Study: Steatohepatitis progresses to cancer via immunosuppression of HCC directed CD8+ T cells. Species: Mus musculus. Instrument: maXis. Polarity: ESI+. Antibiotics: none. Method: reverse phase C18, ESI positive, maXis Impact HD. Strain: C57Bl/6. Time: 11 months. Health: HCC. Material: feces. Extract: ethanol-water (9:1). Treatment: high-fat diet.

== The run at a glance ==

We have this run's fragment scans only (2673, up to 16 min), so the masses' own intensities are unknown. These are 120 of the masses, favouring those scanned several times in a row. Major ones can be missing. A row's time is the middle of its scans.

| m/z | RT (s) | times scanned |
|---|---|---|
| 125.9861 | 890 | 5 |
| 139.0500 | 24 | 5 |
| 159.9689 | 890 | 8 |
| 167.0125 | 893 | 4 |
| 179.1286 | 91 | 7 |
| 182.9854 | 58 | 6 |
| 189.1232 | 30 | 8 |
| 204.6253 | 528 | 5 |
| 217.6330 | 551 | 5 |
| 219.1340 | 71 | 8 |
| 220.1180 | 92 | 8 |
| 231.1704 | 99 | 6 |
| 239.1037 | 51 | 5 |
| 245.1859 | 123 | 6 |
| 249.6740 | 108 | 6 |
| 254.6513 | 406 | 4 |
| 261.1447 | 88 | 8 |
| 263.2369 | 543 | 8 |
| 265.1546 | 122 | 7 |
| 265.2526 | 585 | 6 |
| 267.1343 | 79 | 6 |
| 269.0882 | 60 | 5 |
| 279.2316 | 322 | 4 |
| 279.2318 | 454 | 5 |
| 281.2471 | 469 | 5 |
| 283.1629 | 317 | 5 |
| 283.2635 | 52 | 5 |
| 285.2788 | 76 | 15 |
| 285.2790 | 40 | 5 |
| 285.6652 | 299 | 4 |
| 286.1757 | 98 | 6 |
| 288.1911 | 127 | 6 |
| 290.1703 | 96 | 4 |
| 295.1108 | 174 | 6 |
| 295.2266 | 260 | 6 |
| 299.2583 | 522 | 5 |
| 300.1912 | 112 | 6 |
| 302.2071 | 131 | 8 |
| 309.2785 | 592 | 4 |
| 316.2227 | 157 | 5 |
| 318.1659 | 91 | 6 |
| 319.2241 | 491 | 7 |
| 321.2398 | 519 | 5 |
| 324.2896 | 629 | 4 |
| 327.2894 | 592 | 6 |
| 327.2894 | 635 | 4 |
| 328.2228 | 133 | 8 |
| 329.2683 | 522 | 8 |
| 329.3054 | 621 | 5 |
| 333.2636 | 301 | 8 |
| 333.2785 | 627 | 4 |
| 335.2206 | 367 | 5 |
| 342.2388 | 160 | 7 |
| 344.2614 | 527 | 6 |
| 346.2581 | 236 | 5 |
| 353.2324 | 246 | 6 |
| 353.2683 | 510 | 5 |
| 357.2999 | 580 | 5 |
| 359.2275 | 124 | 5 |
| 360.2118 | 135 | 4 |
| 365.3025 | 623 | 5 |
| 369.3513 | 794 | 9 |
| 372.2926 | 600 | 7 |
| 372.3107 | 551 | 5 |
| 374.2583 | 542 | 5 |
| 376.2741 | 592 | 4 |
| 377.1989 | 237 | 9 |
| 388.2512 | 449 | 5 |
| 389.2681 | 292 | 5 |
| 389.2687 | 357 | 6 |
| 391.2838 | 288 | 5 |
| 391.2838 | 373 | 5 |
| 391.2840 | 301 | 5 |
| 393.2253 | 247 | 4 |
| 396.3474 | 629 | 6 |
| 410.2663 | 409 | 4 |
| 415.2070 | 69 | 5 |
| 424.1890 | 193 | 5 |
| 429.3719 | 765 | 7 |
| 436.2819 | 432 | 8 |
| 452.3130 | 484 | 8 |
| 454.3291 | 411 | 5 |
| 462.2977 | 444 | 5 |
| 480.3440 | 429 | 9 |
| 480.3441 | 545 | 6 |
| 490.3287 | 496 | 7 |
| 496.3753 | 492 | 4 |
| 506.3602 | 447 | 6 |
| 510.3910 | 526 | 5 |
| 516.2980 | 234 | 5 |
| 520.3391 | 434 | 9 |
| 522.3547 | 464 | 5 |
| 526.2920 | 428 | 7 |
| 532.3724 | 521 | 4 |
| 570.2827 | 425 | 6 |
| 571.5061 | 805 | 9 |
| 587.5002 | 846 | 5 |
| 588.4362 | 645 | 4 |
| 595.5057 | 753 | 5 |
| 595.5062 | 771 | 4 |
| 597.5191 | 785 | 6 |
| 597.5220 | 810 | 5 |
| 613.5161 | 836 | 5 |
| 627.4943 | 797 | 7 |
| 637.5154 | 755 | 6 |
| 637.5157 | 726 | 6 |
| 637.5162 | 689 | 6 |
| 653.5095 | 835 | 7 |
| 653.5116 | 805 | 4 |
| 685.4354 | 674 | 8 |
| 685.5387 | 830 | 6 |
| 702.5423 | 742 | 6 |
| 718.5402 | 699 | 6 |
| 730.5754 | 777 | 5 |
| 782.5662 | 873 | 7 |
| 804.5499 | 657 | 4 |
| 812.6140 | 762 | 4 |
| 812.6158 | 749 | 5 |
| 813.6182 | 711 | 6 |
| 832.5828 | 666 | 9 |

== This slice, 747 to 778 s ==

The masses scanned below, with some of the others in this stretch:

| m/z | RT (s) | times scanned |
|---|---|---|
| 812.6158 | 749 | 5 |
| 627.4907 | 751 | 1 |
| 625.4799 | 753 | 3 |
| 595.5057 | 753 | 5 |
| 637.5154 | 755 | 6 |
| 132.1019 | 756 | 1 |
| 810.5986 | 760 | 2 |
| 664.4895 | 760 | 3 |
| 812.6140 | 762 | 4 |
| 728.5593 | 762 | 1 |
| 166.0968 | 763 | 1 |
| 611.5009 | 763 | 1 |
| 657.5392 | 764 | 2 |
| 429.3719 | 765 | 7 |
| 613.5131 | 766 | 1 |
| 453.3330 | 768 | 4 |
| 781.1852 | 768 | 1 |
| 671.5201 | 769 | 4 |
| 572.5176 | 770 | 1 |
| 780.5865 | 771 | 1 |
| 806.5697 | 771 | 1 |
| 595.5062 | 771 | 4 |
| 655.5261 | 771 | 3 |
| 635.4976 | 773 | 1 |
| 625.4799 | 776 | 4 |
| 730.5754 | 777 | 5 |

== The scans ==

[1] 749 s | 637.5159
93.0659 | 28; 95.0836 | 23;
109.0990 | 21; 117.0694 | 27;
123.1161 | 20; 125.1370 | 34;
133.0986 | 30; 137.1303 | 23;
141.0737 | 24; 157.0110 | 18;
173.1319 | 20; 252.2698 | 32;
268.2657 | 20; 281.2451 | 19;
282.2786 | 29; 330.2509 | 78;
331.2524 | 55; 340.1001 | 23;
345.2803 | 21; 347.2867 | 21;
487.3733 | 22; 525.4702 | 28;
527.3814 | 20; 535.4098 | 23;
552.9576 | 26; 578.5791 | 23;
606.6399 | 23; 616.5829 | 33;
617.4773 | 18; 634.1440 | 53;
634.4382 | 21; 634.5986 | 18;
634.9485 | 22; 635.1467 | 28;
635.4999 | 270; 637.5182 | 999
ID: Tentative composition C40H70NaO4+. Another ion of the same compound would help confirm this.

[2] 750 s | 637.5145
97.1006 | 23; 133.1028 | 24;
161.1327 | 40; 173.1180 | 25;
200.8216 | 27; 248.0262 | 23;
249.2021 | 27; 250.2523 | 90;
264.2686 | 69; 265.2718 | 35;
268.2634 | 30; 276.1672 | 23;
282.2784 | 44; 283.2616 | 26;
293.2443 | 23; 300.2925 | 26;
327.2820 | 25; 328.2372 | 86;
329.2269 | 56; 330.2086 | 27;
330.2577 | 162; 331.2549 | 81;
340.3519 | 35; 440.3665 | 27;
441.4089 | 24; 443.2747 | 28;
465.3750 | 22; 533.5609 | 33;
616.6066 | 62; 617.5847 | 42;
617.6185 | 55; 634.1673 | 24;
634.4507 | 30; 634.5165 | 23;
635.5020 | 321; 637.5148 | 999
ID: Low-mass fragments fit 161.1327 C12H17+, 97.1006 C7H13+.

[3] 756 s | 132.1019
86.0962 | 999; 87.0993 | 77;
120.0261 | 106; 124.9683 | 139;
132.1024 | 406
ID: Tentatively Leucine, CC(C)CC(N)C(=O)O or a related isomer (C6H13NO2, [M+H]+). (p = 0.59). Class: Carboxylic acids and derivatives.
Fragment ions:
  132.1024 precursor
  86.0962 C5H12N+ loss of CH2O2

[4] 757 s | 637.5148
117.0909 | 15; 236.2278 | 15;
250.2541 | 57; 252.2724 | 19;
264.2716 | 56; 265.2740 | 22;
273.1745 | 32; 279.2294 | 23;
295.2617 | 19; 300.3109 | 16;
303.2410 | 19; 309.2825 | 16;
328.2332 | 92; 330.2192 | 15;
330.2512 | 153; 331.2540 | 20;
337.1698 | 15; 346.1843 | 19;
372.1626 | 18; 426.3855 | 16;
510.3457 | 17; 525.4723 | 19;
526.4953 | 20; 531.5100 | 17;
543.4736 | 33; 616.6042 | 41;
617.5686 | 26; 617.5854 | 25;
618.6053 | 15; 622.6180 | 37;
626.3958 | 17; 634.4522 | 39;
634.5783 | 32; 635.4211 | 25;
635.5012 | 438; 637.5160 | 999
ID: Tentative composition C40H70NaO4+. Another ion of the same compound would help confirm this.

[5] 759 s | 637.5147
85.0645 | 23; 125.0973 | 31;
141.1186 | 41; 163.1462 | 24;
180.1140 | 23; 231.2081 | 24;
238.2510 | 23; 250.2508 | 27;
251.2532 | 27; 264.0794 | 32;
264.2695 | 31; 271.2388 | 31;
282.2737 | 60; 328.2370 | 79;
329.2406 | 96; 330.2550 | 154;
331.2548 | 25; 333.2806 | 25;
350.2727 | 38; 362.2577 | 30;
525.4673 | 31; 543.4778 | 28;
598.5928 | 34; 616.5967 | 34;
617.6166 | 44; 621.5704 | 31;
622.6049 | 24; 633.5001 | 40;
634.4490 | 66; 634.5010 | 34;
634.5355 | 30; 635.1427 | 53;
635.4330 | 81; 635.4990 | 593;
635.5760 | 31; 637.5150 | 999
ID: Tentative composition C40H70NaO4+. Another ion of the same compound would help confirm this.

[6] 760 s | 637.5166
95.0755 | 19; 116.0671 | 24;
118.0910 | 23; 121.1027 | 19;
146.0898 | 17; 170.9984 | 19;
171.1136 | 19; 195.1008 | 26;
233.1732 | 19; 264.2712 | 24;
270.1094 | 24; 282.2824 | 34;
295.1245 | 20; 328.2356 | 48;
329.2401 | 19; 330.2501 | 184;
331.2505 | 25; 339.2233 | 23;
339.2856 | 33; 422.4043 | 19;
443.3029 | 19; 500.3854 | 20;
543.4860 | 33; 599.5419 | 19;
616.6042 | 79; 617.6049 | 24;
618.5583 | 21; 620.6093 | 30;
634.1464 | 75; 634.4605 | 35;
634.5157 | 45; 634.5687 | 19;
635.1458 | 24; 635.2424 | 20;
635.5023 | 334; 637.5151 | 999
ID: Tentative composition C40H70NaO4+. Another ion of the same compound would help confirm this.

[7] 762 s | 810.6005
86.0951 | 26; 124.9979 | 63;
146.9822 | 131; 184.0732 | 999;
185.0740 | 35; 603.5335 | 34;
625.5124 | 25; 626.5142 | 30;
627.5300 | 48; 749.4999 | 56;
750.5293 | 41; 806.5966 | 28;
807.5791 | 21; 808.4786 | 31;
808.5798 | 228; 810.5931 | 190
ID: Likely formula C46H84NO8P ([M+H]+, ion C46H85NO8P+). (p = 0.91). Class: Glycerophospholipids. This scan alone may not settle the call.
Fragment ions:
  810.5931 precursor
  184.0732 C5H15NO4P+

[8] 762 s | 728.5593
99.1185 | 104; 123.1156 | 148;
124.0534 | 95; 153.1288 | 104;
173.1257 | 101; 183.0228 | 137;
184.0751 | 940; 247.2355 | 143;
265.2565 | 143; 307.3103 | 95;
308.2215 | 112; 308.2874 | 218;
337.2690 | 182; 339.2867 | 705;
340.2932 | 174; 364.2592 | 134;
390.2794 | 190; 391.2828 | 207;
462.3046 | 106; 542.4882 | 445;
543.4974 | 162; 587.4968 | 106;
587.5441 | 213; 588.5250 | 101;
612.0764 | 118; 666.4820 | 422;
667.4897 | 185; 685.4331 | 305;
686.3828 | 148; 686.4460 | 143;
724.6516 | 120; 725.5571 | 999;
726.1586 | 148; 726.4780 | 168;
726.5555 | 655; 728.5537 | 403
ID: Tentative composition C41H79NO7P+.

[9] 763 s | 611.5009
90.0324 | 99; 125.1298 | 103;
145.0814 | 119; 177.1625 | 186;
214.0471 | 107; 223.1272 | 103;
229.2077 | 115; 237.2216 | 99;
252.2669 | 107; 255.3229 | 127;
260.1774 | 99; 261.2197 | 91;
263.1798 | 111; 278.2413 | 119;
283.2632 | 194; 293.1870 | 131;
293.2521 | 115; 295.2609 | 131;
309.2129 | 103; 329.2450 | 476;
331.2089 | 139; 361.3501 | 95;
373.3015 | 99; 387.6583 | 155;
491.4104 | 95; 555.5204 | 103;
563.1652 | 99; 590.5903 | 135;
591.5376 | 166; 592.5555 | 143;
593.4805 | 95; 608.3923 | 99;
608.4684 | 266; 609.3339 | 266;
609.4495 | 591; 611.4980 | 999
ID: Tentative composition C38H68NaO4+.

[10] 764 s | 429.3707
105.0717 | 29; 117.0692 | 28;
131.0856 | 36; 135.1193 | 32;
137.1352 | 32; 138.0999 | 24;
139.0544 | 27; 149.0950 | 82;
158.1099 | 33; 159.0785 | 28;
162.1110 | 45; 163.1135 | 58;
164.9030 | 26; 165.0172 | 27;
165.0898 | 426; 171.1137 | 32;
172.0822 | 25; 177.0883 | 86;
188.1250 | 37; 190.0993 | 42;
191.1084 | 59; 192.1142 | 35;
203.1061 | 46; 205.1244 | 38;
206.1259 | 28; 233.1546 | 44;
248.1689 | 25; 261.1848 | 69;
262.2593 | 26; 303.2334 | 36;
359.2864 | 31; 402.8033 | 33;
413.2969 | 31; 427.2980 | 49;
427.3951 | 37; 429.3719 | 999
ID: The ion is C29H49O2+. This scan alone may not settle the call.

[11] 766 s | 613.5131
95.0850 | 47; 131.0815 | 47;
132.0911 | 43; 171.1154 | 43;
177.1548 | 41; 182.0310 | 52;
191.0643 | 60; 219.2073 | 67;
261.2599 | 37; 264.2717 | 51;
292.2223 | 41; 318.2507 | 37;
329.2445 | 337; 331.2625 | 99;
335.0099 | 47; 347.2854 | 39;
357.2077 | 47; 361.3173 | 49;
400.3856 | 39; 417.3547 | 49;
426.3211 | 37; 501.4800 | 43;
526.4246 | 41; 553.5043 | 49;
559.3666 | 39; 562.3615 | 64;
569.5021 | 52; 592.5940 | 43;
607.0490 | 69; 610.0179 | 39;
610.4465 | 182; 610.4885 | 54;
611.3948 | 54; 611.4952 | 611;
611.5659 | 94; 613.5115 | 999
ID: Low-mass fragments fit 131.0815 C5H11N2O2+, 95.0850 C7H11+.

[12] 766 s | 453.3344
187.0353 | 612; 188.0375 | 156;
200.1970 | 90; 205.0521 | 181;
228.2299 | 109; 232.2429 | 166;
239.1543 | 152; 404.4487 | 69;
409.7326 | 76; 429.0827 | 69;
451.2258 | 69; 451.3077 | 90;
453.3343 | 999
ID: Tentative composition C30H45O3+. This scan alone may not settle the call.

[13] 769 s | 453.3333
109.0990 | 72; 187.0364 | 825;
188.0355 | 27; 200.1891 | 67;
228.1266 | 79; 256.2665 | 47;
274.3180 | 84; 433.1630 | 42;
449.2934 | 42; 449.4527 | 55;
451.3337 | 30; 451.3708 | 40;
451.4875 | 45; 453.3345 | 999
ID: Tentative composition C28H46NaO3+. Another ion of the same compound would help confirm this. (p = 0.76).
Fragment ions:
  453.3345 precursor
  187.0364 C9H8NaO3+

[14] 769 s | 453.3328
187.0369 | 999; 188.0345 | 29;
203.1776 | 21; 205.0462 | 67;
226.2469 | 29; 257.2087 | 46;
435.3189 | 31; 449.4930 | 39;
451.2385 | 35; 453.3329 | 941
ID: Tentative composition C28H46NaO3+. (p = 0.58).
Candidates for C28H46O3 [M+Na]+, with the chance of each:
  Cc1c(O)cc2c(c1C=O)OC(C)(CCCC(C)CCCC(C)CCCC(C)C)CC2 (0.11)
  Cc1cc(O)c(C=O)c2c1OC(C)(CCCC(C)CCCC(C)CCCC(C)C)CC2 (0.10)
  CC(=O)c1c(O)ccc2c1OC(C)(CCCC(C)CCCC(C)CCCC(C)C)CC2 (0.06)
  CC(=O)c1cc2c(cc1O)OC(C)(CCCC(C)CCCC(C)CCCC(C)C)CC2 (0.04)
  not listed (0.69)
Fragment ions:
  453.3329 precursor
  187.0369 C9H8NaO3+

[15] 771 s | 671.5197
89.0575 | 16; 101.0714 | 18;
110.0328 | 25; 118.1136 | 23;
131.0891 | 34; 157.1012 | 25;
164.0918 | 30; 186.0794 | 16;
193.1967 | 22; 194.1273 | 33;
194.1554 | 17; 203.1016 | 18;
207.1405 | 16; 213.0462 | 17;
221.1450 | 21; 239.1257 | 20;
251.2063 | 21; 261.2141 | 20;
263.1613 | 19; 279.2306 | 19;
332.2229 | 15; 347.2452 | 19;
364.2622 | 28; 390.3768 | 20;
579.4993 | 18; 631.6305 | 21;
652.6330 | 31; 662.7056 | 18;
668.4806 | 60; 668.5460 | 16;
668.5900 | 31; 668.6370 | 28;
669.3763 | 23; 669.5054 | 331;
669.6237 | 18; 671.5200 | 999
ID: Low-mass fragments fit 164.0918 C6H14NO4+, 157.1012 C12H13+, 101.0714 C4H9N2O+.

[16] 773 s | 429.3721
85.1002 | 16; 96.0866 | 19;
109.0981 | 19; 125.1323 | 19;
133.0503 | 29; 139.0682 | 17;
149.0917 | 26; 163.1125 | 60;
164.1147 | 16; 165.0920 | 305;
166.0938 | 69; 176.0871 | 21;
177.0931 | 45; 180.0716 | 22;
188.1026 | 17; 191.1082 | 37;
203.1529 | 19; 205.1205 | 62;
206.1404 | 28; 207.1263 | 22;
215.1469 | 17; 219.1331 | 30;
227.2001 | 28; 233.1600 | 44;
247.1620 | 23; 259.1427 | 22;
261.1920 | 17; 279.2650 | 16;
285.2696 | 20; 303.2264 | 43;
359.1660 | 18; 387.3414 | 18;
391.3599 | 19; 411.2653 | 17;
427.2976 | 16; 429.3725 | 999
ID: Tentative composition C29H49O2+.

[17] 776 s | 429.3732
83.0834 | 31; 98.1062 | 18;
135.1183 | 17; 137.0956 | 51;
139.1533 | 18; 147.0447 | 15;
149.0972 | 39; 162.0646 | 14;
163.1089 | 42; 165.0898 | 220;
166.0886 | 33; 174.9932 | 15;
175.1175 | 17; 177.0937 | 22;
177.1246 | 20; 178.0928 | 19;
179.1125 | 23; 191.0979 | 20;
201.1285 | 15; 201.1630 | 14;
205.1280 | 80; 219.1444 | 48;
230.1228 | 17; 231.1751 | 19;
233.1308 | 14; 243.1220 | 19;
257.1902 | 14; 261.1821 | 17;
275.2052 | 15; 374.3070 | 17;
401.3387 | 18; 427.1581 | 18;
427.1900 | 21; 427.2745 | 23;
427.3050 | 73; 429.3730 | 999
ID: Tentative composition C29H49O2+.

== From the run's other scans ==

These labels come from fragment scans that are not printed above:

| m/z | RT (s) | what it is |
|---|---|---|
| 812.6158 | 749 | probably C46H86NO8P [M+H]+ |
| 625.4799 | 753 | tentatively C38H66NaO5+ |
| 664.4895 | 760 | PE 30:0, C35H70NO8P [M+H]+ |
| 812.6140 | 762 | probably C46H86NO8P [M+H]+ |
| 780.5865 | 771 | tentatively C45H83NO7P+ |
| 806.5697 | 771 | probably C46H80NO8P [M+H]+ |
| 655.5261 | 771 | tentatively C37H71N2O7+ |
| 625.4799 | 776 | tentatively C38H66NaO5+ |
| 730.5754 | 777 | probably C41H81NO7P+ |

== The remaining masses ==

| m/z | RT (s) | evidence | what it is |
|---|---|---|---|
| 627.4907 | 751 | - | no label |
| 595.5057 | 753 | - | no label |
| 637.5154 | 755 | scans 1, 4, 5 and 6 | tentatively C40H70NaO4+ |
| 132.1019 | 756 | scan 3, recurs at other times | tentatively Leucine or an isomer, C6H13NO2 [M+H]+ (perhaps background, or a peak's tail) |
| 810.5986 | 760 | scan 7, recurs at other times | probably C46H84NO8P [M+H]+ (perhaps background, or a peak's tail) |
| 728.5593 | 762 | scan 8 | tentatively C41H79NO7P+ |
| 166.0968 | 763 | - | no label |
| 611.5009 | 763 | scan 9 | tentatively C38H68NaO4+ |
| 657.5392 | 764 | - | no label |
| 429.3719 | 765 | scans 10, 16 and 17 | probably C29H49O2+ |
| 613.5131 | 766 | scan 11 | no label |
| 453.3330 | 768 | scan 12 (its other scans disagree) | tentatively C30H45O3+ |
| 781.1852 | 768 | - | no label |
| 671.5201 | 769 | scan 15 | no label |
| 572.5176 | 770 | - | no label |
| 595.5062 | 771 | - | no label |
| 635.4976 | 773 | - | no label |